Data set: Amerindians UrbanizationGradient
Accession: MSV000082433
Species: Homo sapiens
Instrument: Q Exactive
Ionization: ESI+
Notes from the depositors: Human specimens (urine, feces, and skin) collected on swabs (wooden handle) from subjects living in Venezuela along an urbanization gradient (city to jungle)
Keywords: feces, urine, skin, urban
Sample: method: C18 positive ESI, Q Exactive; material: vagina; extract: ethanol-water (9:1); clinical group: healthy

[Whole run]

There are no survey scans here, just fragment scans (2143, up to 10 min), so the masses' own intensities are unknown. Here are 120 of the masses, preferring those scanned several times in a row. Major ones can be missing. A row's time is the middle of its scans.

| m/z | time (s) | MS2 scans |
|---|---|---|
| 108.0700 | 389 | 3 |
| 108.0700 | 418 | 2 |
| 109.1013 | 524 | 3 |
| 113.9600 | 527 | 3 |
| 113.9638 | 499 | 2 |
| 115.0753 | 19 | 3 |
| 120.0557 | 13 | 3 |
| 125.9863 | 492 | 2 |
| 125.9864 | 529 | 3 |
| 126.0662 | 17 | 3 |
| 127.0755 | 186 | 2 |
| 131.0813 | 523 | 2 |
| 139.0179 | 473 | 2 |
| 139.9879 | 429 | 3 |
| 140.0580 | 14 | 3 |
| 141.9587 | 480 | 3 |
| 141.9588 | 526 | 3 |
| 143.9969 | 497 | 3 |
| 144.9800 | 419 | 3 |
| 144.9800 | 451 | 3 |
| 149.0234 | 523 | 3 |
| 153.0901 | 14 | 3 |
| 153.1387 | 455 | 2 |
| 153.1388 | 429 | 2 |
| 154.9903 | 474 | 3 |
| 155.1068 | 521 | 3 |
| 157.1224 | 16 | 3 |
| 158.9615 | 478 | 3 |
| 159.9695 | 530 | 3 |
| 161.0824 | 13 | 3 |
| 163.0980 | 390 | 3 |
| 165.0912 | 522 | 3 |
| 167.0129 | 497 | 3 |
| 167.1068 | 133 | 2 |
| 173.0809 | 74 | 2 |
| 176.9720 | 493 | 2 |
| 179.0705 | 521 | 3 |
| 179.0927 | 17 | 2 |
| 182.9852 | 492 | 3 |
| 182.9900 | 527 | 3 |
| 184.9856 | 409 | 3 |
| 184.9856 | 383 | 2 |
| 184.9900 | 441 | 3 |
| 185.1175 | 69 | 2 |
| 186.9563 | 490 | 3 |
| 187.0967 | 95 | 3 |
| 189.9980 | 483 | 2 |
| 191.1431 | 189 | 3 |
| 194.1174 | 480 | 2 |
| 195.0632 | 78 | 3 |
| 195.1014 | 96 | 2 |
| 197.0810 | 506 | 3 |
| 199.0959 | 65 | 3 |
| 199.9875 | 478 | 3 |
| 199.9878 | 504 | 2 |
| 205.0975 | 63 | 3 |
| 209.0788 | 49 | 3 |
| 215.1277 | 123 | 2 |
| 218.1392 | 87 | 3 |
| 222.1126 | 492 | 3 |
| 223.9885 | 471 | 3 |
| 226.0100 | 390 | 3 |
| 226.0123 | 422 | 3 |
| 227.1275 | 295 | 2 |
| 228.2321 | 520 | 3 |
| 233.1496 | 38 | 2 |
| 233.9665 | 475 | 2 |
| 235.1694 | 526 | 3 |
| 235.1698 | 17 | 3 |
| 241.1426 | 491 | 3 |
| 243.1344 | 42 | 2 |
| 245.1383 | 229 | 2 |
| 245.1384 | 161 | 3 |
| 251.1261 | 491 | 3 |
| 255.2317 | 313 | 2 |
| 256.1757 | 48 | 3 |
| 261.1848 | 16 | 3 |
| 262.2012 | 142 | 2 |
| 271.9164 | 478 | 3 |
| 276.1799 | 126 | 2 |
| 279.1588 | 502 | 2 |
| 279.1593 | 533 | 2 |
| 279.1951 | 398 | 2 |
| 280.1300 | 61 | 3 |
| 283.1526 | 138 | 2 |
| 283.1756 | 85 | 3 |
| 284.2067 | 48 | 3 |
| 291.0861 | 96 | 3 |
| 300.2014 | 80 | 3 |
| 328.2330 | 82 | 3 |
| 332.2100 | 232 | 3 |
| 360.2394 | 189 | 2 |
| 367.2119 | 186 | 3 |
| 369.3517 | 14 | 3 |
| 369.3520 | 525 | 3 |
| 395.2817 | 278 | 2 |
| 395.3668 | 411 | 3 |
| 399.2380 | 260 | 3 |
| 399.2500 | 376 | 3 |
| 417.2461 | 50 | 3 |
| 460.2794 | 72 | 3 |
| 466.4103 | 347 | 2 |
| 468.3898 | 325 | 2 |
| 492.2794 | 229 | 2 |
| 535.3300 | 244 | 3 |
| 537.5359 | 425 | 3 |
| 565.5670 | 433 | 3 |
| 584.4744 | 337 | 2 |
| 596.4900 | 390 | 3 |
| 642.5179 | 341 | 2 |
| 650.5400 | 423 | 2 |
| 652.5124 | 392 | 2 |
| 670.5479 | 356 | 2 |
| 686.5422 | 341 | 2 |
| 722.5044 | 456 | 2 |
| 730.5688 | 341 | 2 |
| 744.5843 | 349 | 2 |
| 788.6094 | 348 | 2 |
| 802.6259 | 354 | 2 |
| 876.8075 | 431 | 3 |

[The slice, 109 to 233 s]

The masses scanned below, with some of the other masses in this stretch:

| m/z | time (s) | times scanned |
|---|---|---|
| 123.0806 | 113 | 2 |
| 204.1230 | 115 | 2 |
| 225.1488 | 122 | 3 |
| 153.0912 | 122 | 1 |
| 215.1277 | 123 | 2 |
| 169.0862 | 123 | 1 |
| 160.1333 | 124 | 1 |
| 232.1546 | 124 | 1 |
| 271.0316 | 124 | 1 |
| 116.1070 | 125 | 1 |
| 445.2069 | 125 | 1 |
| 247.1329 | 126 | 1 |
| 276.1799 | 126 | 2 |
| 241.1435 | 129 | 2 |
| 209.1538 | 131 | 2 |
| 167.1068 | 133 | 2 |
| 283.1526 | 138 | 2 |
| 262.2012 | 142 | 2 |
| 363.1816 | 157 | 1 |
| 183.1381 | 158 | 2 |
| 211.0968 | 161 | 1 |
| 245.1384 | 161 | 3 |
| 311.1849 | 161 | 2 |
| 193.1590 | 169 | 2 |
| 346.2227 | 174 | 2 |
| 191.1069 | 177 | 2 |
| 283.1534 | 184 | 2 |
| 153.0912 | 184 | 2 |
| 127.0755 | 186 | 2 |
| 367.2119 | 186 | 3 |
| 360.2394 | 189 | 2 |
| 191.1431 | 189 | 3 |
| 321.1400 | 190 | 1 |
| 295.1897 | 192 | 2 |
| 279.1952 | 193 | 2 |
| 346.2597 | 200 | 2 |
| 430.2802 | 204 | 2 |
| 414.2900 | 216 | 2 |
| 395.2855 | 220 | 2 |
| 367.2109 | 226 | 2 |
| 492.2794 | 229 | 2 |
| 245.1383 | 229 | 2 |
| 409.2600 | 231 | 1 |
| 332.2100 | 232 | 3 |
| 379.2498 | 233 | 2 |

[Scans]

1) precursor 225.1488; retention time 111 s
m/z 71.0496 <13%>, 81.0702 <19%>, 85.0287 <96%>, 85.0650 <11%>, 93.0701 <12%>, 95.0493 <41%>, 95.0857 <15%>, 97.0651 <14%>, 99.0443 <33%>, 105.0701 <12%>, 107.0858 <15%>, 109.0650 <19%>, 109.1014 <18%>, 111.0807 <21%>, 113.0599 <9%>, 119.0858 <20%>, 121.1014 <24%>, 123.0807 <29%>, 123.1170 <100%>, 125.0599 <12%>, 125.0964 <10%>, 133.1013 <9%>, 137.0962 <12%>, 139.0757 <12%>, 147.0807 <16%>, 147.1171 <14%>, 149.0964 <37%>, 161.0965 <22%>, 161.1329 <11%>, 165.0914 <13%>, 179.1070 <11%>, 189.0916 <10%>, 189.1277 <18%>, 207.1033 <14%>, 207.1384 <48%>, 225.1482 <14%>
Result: Composition C13H21O3+; not identified further.
Peak assignments: 225.1482 = precursor | 207.1384 = C13H19O2+ (loss of H2O) | 189.1277 = C13H17O+ (loss of 2 H2O) | 179.1070 = C11H15O2+ (loss of C2H6O) | 165.0914 = C10H13O2+ (loss of C3H8O) | 161.1329 = C12H17+ (loss of CH2O2 + H2O) | 161.0965 = C11H13O+ | 149.0964 = C10H13O+ (loss of C3H8O2) | 147.1171 = C11H15+ (loss of C2H6O3) | 147.0807 = C10H11O+ | 139.0757 = C8H11O2+ (loss of C5H10O) | 137.0962 = C9H13O+ (loss of C4H8O2) | 133.1013 = C10H13+ (loss of C3H8O3) | 125.0599 = C7H9O2+ | 123.1170 = C9H15+ | 119.0858 = C9H11+ | 113.0599 = C6H9O2+ | 111.0807 = C7H11O+ | 109.1014 = C8H13+ | 109.0650 = C7H9O+ | 107.0858 = C8H11+ | 105.0701 = C8H9+ | 99.0443 = C5H7O2+ | 97.0651 = C6H9O+ | 95.0857 = C7H11+ | 95.0493 = C6H7O+ | 93.0701 = C7H9+ | 85.0650 = C5H9O+ | 85.0287 = C4H5O2+ | 81.0702 = C6H9+ | 71.0496 = C4H7O+

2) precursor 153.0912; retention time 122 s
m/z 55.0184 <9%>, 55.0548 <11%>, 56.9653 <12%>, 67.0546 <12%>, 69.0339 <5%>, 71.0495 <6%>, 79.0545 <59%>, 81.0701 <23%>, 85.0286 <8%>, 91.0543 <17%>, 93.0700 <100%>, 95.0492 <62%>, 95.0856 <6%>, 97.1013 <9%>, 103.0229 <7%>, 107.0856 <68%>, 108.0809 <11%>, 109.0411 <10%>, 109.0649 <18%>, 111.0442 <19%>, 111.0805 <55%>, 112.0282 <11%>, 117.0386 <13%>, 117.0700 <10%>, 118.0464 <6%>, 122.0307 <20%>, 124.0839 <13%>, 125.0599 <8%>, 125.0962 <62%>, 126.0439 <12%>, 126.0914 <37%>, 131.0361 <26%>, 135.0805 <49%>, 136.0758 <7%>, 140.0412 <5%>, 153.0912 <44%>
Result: Composition C9H13O2+; not identified further.
Peak assignments: 153.0912 = precursor | 135.0805 = C9H11O+ (loss of H2O) | 125.0599 = C7H9O2+ (loss of C2H4) | 117.0700 = C9H9+ (loss of 2 H2O) | 111.0805 = C7H11O+ (loss of C2H2O) | 111.0442 = C6H7O2+ (loss of C3H6) | 109.0649 = C7H9O+ (loss of C2H4O) | 107.0856 = C8H11+ (loss of CH2O2) | 97.1013 = C7H13+ (loss of C2O2) | 95.0856 = C7H11+ (loss of C2H2O2) | 95.0492 = C6H7O+ (loss of C3H6O) | 93.0700 = C7H9+ (loss of C2H4O2) | 91.0543 = C7H7+ (loss of C2H6O2) | 85.0286 = C4H5O2+ (loss of C5H8) | 81.0701 = C6H9+ (loss of C3H4O2) | 79.0545 = C6H7+ (loss of C3H6O2) | 71.0495 = C4H7O+ (loss of C5H6O) | 69.0339 = C4H5O+ (loss of C5H8O) | 67.0546 = C5H7+ (loss of C4H6O2) | 55.0548 = C4H7+ (loss of C5H6O2) | 55.0184 = C3H3O+ (loss of C6H10O)

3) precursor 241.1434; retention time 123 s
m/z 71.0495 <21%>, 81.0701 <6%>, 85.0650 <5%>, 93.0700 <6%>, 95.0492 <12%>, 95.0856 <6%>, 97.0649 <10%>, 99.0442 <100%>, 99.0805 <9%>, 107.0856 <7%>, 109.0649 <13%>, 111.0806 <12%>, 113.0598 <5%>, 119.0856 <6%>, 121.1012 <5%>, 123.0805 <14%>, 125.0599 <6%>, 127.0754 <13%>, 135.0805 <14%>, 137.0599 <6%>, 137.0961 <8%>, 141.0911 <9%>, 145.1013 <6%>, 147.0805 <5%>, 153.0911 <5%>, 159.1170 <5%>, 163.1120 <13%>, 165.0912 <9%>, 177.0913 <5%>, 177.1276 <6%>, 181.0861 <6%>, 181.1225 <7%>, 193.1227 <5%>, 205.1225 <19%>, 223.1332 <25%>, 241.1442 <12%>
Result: Composition C13H21O4+; not identified further.
Peak assignments: 241.1442 = precursor | 223.1332 = C13H19O3+ (loss of H2O) | 205.1225 = C13H17O2+ (loss of 2 H2O) | 193.1227 = C12H17O2+ (loss of CH4O2) | 181.1225 = C11H17O2+ (loss of C2H4O2) | 181.0861 = C10H13O3+ (loss of C3H8O) | 177.1276 = C12H17O+ (loss of CH2O2 + H2O) | 177.0913 = C11H13O2+ | 165.0912 = C10H13O2+ (loss of C3H8O2) | 163.1120 = C11H15O+ (loss of C2H6O3) | 159.1170 = C12H15+ | 153.0911 = C9H13O2+ (loss of C4H8O2) | 147.0805 = C10H11O+ | 145.1013 = C11H13+ | 141.0911 = C8H13O2+ | 137.0961 = C9H13O+ | 137.0599 = C8H9O2+ | 135.0805 = C9H11O+ | 127.0754 = C7H11O2+ | 125.0599 = C7H9O2+ | 119.0856 = C9H11+ | 113.0598 = C6H9O2+ | 111.0806 = C7H11O+ | 109.0649 = C7H9O+ | 107.0856 = C8H11+ | 99.0805 = C6H11O+ | 99.0442 = C5H7O2+ | 97.0649 = C6H9O+ | 95.0856 = C7H11+ | 95.0492 = C6H7O+ | 93.0700 = C7H9+ | 85.0650 = C5H9O+ | 81.0701 = C6H9+ | 71.0495 = C4H7O+

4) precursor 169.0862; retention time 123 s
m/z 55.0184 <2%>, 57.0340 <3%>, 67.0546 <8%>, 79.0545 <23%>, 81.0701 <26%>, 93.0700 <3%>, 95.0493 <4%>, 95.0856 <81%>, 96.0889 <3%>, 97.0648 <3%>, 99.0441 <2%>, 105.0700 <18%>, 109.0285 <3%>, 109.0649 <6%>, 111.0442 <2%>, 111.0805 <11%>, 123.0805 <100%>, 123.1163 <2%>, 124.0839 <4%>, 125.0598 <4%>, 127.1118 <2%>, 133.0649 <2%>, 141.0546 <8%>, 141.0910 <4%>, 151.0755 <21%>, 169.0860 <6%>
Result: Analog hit: Terrein | CCCC1CC(=O)C(=O)C1=O | [M+H]+ | delta +14.0157 | +CH2. Formula C9H12O3, [M+H]+. Likely change: one more CH2 (methylated form or homolog). The formula is firmer than the structure.
Peak assignments: 169.0860 = precursor | 151.0755 = C9H11O2+ (loss of H2O) | 141.0910 = C8H13O2+ (loss of CO) | 133.0649 = C9H9O+ (loss of 2 H2O) | 125.0598 = C7H9O2+ (loss of C2H4O) | 111.0805 = C7H11O+ (loss of C2H2O2) | 111.0442 = C6H7O2+ (loss of C3H6O) | 109.0649 = C7H9O+ (loss of C2H4O2) | 109.0285 = C6H5O2+ (loss of C3H8O) | 105.0700 = C8H9+ (loss of CH2O2 + H2O) | 99.0441 = C5H7O2+ (loss of C4H6O) | 97.0648 = C6H9O+ (loss of C3H4O2) | 95.0856 = C7H11+ (loss of C2H2O3) | 95.0493 = C6H7O+ (loss of C3H6O2) | 93.0700 = C7H9+ (loss of C2H4O3) | 81.0701 = C6H9+ (loss of C3H4O3) | 79.0545 = C6H7+ (loss of C3H6O3) | 67.0546 = C5H7+ | 57.0340 = C3H5O+ | 55.0184 = C3H3O+

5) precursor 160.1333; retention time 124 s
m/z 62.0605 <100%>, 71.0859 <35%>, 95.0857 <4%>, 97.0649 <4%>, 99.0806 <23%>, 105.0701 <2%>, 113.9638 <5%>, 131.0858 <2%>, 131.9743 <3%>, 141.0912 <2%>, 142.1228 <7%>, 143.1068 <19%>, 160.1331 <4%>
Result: Composition C8H18NO2+; not identified further. Class: Organonitrogen compounds.
Peak assignments: 160.1331 = precursor | 143.1068 = C8H15O2+ (loss of NH3) | 142.1228 = C8H16NO+ (loss of H2O) | 99.0806 = C6H11O+ (loss of C2H7NO) | 97.0649 = C6H9O+ | 95.0857 = C7H11+ | 71.0859 = C5H11+ (loss of C3H7NO2) | 62.0605 = C2H8NO+ (loss of C6H10O)

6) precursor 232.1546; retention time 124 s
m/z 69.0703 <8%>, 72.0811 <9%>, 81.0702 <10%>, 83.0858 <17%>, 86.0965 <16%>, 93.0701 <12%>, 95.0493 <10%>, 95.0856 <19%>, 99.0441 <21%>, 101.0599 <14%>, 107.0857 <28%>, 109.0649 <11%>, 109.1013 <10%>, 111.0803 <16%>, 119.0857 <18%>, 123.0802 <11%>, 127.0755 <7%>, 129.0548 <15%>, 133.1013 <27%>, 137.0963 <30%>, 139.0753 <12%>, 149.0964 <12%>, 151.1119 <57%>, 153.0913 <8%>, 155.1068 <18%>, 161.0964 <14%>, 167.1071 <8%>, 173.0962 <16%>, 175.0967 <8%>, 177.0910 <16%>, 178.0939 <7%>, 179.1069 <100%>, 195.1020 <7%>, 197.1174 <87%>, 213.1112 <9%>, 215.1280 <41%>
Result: Composition C11H22NO4+; not identified further.
Peak assignments: 215.1280 = C11H19O4+ (loss of NH3) | 197.1174 = C11H17O3+ (loss of H2O + NH3) | 179.1069 = C11H15O2+ (loss of 2 H2O + NH3) | 175.0967 = C8H15O4+ (loss of C3H7N) | 167.1071 = C10H15O2+ | 161.0964 = C11H13O+ | 155.1068 = C9H15O2+ (loss of C2H7NO2) | 153.0913 = C9H13O2+ | 151.1119 = C10H15O+ | 149.0964 = C10H13O+ | 139.0753 = C8H11O2+ | 137.0963 = C9H13O+ | 133.1013 = C10H13+ | 129.0548 = C6H9O3+ | 127.0755 = C7H11O2+ | 119.0857 = C9H11+ | 111.0803 = C7H11O+ | 109.1013 = C8H13+ | 109.0649 = C7H9O+ | 107.0857 = C8H11+ | 101.0599 = C5H9O2+ | 99.0441 = C5H7O2+ | 95.0856 = C7H11+ | 95.0493 = C6H7O+ | 93.0701 = C7H9+ | 83.0858 = C6H11+ | 81.0702 = C6H9+ | 69.0703 = C5H9+

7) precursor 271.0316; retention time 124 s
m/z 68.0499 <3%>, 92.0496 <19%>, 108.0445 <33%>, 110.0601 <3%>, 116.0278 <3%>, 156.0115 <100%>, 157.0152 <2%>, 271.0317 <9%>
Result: [M+H]+, C9H10N4O2S2, Cc1nnc(NS(=O)(=O)c2ccc(N)cc2)s1, sulfamethizole [level 2]. Compound class: Benzenoids / Benzene and substituted derivatives.
Peak assignments: 271.0317 = precursor | 156.0115 = C6H6NO2S+ (*S(=O)(=O)c1ccc(N)cc1) | 116.0278 = C3H6N3S+ | 110.0601 = C6H8NO+ | 108.0445 = C6H6NO+ | 92.0496 = C6H6N+ (*c1ccc(N)cc1)

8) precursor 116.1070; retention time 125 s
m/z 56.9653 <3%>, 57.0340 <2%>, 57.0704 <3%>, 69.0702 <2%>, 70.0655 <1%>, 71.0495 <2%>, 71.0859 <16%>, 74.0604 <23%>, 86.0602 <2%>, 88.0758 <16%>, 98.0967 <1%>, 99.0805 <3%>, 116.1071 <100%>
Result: Composition C6H14NO+; not identified further. Class: Fatty Acyls.
Peak assignments: 116.1071 = precursor | 99.0805 = C6H11O+ (loss of NH3) | 88.0758 = C4H10NO+ (loss of C2H4) | 86.0602 = C4H8NO+ (loss of C2H6) | 74.0604 = C3H8NO+ (loss of C3H6) | 71.0859 = C5H11+ (loss of CH3NO) | 71.0495 = C4H7O+ (loss of C2H7N) | 70.0655 = C4H8N+ (loss of C2H6O) | 69.0702 = C5H9+ (loss of CH5NO) | 57.0704 = C4H9+ (loss of C2H5NO) | 57.0340 = C3H5O+ (loss of C3H9N)

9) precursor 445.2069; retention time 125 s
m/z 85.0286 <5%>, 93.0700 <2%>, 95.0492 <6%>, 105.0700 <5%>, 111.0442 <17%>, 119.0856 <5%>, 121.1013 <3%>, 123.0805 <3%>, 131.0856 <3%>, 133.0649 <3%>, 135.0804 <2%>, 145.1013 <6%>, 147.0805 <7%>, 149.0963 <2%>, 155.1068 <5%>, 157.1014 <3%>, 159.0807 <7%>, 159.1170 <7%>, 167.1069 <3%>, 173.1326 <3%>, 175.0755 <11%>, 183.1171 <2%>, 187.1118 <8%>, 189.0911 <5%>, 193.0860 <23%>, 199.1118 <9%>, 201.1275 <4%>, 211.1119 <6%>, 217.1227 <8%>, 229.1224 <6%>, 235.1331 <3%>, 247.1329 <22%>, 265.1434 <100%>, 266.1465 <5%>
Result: [M+H]+ of C21H32O10; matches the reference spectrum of CC(C=CC1(O)C2(C)COC1(C)CC(OC1OC(CO)C(O)C(O)C1O)C2)=CC(=O)O. Regioisomers cannot be ruled out by MS2. (Lipids and lipid-like molecules / Prenol lipids).
Peak assignments: 265.1434 = C15H21O4+ | 247.1329 = C15H19O3+ | 229.1224 = C15H17O2+ | 217.1227 = C14H17O2+ | 211.1119 = C15H15O+ | 201.1275 = C14H17O+ | 199.1118 = C14H15O+ | 193.0860 = C11H13O3+ | 189.0911 = C12H13O2+ | 187.1118 = C13H15O+ | 183.1171 = C14H15+ | 175.0755 = C11H11O2+ | 173.1326 = C13H17+ | 159.1170 = C12H15+ | 159.0807 = C11H11O+ | 157.1014 = C12H13+ | 147.0805 = C10H11O+ | 145.1013 = C11H13+ | 135.0804 = C9H11O+ | 133.0649 = C9H9O+ | 131.0856 = C10H11+ | 119.0856 = C9H11+ | 111.0442 = C6H7O2+ | 105.0700 = C8H9+ | 95.0492 = C6H7O+ | 85.0286 = C4H5O2+

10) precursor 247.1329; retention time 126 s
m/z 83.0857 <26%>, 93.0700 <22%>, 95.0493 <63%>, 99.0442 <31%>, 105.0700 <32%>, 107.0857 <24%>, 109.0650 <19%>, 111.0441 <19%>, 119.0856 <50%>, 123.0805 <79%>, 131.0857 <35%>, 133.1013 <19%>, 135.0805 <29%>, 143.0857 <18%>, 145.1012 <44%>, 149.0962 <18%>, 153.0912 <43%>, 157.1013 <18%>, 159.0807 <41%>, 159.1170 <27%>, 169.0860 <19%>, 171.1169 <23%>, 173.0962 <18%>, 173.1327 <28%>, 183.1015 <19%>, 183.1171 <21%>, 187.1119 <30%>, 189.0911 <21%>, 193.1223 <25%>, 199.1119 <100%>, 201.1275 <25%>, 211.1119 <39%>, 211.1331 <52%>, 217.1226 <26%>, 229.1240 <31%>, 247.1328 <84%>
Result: Composition C15H19O3+; not identified further.
Peak assignments: 247.1328 = precursor | 229.1240 = C15H17O2+ (loss of H2O) | 217.1226 = C14H17O2+ (loss of CH2O) | 211.1119 = C15H15O+ (loss of 2 H2O) | 201.1275 = C14H17O+ (loss of CH2O2) | 199.1119 = C14H15O+ (loss of CH4O2) | 193.1223 = C12H17O2+ (loss of C3H2O) | 189.0911 = C12H13O2+ (loss of C3H6O) | 187.1119 = C13H15O+ (loss of C2H4O2) | 183.1171 = C14H15+ (loss of CH2O2 + H2O) | 183.1015 = C10H15O3+ (loss of C5H4) | 173.1327 = C13H17+ (loss of C2H2O3) | 173.0962 = C12H13O+ (loss of C3H6O2) | 171.1169 = C13H15+ (loss of C2H4O3) | 169.0860 = C9H13O3+ (loss of C6H6) | 159.1170 = C12H15+ (loss of C3H4O3) | 159.0807 = C11H11O+ (loss of C4H8O2) | 157.1013 = C12H13+ (loss of C3H6O3) | 153.0912 = C9H13O2+ (loss of C6H6O) | 149.0962 = C10H13O+ (loss of C5H6O2) | 145.1012 = C11H13+ | 143.0857 = C11H11+ | 135.0805 = C9H11O+ | 133.1013 = C10H13+ | 131.0857 = C10H11+ | 119.0856 = C9H11+ | 111.0441 = C6H7O2+ | 109.0650 = C7H9O+ | 107.0857 = C8H11+ | 105.0700 = C8H9+ | 99.0442 = C5H7O2+ | 95.0493 = C6H7O+ | 93.0700 = C7H9+ | 83.0857 = C6H11+

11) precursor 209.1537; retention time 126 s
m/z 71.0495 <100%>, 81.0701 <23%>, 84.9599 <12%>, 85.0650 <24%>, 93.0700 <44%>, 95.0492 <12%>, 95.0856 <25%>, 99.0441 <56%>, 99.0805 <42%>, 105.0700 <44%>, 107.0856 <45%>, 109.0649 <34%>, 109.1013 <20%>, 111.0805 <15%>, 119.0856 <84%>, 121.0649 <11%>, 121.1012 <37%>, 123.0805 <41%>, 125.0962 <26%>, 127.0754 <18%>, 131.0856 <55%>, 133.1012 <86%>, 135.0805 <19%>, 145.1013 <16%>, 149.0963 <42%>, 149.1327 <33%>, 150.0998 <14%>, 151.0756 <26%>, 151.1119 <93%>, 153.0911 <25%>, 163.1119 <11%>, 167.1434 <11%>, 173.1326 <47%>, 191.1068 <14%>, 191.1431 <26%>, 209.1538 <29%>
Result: Likely formula C13H20O2 ([M+H]+, ion C13H21O2+).
Peak assignments: 209.1538 = precursor | 191.1431 = C13H19O+ (loss of H2O) | 173.1326 = C13H17+ (loss of 2 H2O) | 167.1434 = C11H19O+ (loss of C2H2O) | 163.1119 = C11H15O+ (loss of C2H6O) | 153.0911 = C9H13O2+ (loss of C4H8) | 151.1119 = C10H15O+ (loss of C3H6O) | 151.0756 = C9H11O2+ (loss of C4H10) | 149.1327 = C11H17+ (loss of C2H4O2) | 149.0963 = C10H13O+ (loss of C3H8O) | 145.1013 = C11H13+ | 135.0805 = C9H11O+ (loss of C4H10O) | 133.1012 = C10H13+ (loss of C3H8O2) | 131.0856 = C10H11+ | 127.0754 = C7H11O2+ (loss of C6H10) | 121.0649 = C8H9O+ (loss of C5H12O) | 119.0856 = C9H11+ (loss of C4H10O2) | 111.0805 = C7H11O+ (loss of C6H10O) | 109.1013 = C8H13+ | 109.0649 = C7H9O+ | 107.0856 = C8H11+ | 105.0700 = C8H9+ | 99.0805 = C6H11O+ | 99.0441 = C5H7O2+ | 95.0856 = C7H11+ | 95.0492 = C6H7O+ | 93.0700 = C7H9+ | 85.0650 = C5H9O+ | 81.0701 = C6H9+ | 71.0495 = C4H7O+
Ranked candidates for C13H20O2 [M+H]+: 0.18 CC(=O)C=CC12OC1(C)CCCC2(C)C | 0.09 3,5,5-trimethyl-4-(3-oxobutyl)cyclohex-2-en-1-one, CC(=O)CCC1C(C)=CC(=O)CC1(C)C | 0.73 other

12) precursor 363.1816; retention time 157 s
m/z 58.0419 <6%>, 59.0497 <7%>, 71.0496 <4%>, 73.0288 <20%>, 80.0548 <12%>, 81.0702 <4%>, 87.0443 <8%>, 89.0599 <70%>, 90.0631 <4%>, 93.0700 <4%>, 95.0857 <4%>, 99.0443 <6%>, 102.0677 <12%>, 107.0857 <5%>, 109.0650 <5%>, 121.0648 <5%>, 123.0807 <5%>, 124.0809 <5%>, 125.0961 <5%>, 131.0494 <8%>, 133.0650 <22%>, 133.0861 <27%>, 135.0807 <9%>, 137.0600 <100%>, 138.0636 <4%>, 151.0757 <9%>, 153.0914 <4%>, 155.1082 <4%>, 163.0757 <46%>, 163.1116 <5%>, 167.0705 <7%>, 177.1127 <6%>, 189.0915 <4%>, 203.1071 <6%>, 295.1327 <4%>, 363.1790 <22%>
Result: Tentatively Secoisolariciresinol, COc1cc(CC(CO)C(CO)Cc2ccc(O)c(OC)c2)ccc1O (C20H26O6, [M+H]+).
Peak assignments: 363.1790 = precursor | 203.1071 = C13H15O2+ | 177.1127 = C8H17O4+ | 167.0705 = C9H11O3+ | 163.1116 = C11H15O+ | 163.0757 = C10H11O2+ | 153.0914 = C9H13O2+ | 151.0757 = C9H11O2+ | 137.0600 = C8H9O2+ | 135.0807 = C9H11O+ | 133.0861 = C6H13O3+ | 133.0650 = C9H9O+ | 131.0494 = C9H7O+ | 121.0648 = C8H9O+ | 109.0650 = C7H9O+ | 107.0857 = C8H11+ | 99.0443 = C5H7O2+ | 93.0700 = C7H9+ | 89.0599 = C4H9O2+ | 87.0443 = C4H7O2+ | 81.0702 = C6H9+ | 73.0288 = C3H5O2+ | 71.0496 = C4H7O+ | 59.0497 = C3H7O+
Ranked candidates for C20H26O6 [M+H]+: 0.58 Secoisolariciresinol, COc1cc(CC(CO)C(CO)Cc2ccc(O)c(OC)c2)ccc1O | 0.03 Tetrahydrodehydrodiconiferyl alcohol, COc1cc(CC(CO)c2cc(CCCO)cc(OC)c2O)ccc1O | 0.39 other

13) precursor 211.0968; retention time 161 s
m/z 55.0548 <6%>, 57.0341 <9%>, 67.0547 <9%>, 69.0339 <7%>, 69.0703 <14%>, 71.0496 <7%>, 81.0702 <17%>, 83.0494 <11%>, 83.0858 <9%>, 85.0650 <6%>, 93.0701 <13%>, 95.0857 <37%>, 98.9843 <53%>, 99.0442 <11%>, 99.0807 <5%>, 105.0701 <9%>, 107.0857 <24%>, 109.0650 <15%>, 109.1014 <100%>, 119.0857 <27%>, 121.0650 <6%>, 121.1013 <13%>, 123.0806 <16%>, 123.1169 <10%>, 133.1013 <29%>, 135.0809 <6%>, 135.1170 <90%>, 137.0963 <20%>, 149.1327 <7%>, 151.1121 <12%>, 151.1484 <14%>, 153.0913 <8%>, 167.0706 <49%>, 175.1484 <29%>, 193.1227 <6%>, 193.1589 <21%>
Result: Likely formula C11H14O4 ([M+H]+, ion C11H15O4+).
Peak assignments: 167.0706 = C9H11O3+ (loss of C2H4O) | 153.0913 = C9H13O2+ (loss of C2H2O2) | 137.0963 = C9H13O+ (loss of C2H2O3) | 135.0809 = C9H11O+ (loss of C2H4O3) | 133.1013 = C10H13+ (loss of CH2O4) | 123.1169 = C9H15+ (loss of C2O4) | 121.0650 = C8H9O+ (loss of C3H6O3) | 119.0857 = C9H11+ (loss of C2H4O4) | 109.1014 = C8H13+ | 109.0650 = C7H9O+ | 107.0857 = C8H11+ | 105.0701 = C8H9+ | 99.0807 = C6H11O+ | 99.0442 = C5H7O2+ | 95.0857 = C7H11+ | 93.0701 = C7H9+ | 85.0650 = C5H9O+ | 83.0858 = C6H11+ | 83.0494 = C5H7O+ | 81.0702 = C6H9+ | 71.0496 = C4H7O+ | 69.0703 = C5H9+ | 69.0339 = C4H5O+ | 67.0547 = C5H7+ | 57.0341 = C3H5O+ | 55.0548 = C4H7+

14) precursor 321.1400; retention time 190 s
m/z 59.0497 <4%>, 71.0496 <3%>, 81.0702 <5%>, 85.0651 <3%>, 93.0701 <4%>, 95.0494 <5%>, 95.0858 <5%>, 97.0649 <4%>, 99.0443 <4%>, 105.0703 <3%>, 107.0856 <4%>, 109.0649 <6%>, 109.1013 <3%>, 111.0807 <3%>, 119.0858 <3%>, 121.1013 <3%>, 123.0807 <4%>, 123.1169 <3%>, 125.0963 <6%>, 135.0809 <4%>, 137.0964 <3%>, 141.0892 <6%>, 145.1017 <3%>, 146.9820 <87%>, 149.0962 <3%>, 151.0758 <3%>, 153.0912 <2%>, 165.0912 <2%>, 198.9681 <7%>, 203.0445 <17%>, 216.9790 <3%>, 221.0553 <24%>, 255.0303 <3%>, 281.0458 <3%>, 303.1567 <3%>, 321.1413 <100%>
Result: Small ions: 107.0856 C8H11+, 95.0858 C7H11+, 81.0702 C6H9+. No confident formula. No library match.

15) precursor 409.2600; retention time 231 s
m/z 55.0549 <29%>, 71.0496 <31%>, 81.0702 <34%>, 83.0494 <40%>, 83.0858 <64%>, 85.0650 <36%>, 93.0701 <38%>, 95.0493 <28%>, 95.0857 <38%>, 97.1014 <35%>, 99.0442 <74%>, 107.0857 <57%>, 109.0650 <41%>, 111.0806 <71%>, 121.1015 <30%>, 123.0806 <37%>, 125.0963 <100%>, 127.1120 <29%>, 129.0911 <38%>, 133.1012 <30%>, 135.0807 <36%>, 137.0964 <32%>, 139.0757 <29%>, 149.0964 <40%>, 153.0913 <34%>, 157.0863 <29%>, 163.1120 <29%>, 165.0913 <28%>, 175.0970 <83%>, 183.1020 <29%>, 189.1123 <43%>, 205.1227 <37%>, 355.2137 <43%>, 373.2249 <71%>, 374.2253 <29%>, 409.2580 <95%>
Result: Tentative composition C23H37O6+. This spectrum alone may not be enough to confirm it.
Peak assignments: 409.2580 = precursor | 355.2137 = C19H31O6+ (loss of C4H6) | 205.1227 = C13H17O2+ | 189.1123 = C9H17O4+ | 183.1020 = C10H15O3+ | 175.0970 = C8H15O4+ | 165.0913 = C10H13O2+ | 163.1120 = C11H15O+ | 157.0863 = C8H13O3+ | 153.0913 = C9H13O2+ | 149.0964 = C10H13O+ | 139.0757 = C8H11O2+ | 137.0964 = C9H13O+ | 135.0807 = C9H11O+ | 133.1012 = C10H13+ | 129.0911 = C7H13O2+ | 127.1120 = C8H15O+ | 111.0806 = C7H11O+ | 109.0650 = C7H9O+ | 107.0857 = C8H11+ | 99.0442 = C5H7O2+ | 97.1014 = C7H13+ | 95.0857 = C7H11+ | 95.0493 = C6H7O+ | 93.0701 = C7H9+ | 85.0650 = C5H9O+ | 83.0858 = C6H11+ | 83.0494 = C5H7O+ | 81.0702 = C6H9+ | 71.0496 = C4H7O+ | 55.0549 = C4H7+

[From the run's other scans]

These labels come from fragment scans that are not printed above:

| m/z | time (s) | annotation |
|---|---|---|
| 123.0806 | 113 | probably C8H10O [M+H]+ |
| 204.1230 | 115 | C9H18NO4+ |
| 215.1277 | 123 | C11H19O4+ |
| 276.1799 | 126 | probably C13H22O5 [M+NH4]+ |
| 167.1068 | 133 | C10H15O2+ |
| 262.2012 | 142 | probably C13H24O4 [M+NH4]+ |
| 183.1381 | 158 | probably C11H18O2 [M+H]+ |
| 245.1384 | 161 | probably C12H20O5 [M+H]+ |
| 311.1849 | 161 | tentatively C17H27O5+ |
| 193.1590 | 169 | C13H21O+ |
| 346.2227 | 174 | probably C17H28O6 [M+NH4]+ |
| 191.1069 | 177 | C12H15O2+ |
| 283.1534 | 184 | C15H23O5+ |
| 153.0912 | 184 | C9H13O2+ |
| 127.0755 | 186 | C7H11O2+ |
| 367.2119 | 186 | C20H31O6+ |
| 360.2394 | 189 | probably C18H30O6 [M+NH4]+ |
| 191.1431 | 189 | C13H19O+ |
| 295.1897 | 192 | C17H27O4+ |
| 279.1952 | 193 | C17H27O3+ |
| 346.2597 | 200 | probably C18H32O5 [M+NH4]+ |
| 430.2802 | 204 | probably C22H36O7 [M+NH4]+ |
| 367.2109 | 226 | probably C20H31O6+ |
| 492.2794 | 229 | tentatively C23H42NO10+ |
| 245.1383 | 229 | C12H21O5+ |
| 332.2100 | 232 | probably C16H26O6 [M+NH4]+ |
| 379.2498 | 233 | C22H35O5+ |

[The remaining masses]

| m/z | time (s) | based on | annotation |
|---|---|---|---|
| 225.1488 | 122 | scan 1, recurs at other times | C13H21O3+ (perhaps background, or a peak's tail) |
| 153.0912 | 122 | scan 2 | C9H13O2+ |
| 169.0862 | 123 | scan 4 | probably C9H12O3 [M+H]+ |
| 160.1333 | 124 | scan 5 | C8H18NO2+ |
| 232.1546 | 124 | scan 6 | C11H22NO4+ |
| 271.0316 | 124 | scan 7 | putatively sulfamethizole, C9H10N4O2S2 [M+H]+, often an added standard |
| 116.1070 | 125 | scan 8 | C6H14NO+ |
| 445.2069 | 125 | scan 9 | putatively CC(C=CC1(O)C2(C)COC1(C)CC(OC1OC(CO)C(O)C(O)C1O)C2)=CC(=O)O or an isomer, C21H32O10 [M+H]+ |
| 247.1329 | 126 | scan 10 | C15H19O3+ |
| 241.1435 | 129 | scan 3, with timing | probably [M+H-H2O]+ of the molecule that gives 276.1799 (C13H22O5) |
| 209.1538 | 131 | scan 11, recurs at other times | probably C13H20O2 [M+H]+ (perhaps background, or a peak's tail) |
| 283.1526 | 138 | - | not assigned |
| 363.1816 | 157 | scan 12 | tentatively Secoisolariciresinol, C20H26O6 [M+H]+ |
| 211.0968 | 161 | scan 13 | probably C11H14O4 [M+H]+ |
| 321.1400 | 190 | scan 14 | not assigned |
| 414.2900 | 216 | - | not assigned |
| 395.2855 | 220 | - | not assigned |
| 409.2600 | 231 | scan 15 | tentatively C23H37O6+ |

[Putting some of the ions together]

- At 126 s, 2 masses probably come from one molecule, C13H22O5: 276.1799 [M+NH4]+ and 241.1435 [M+H-H2O]+.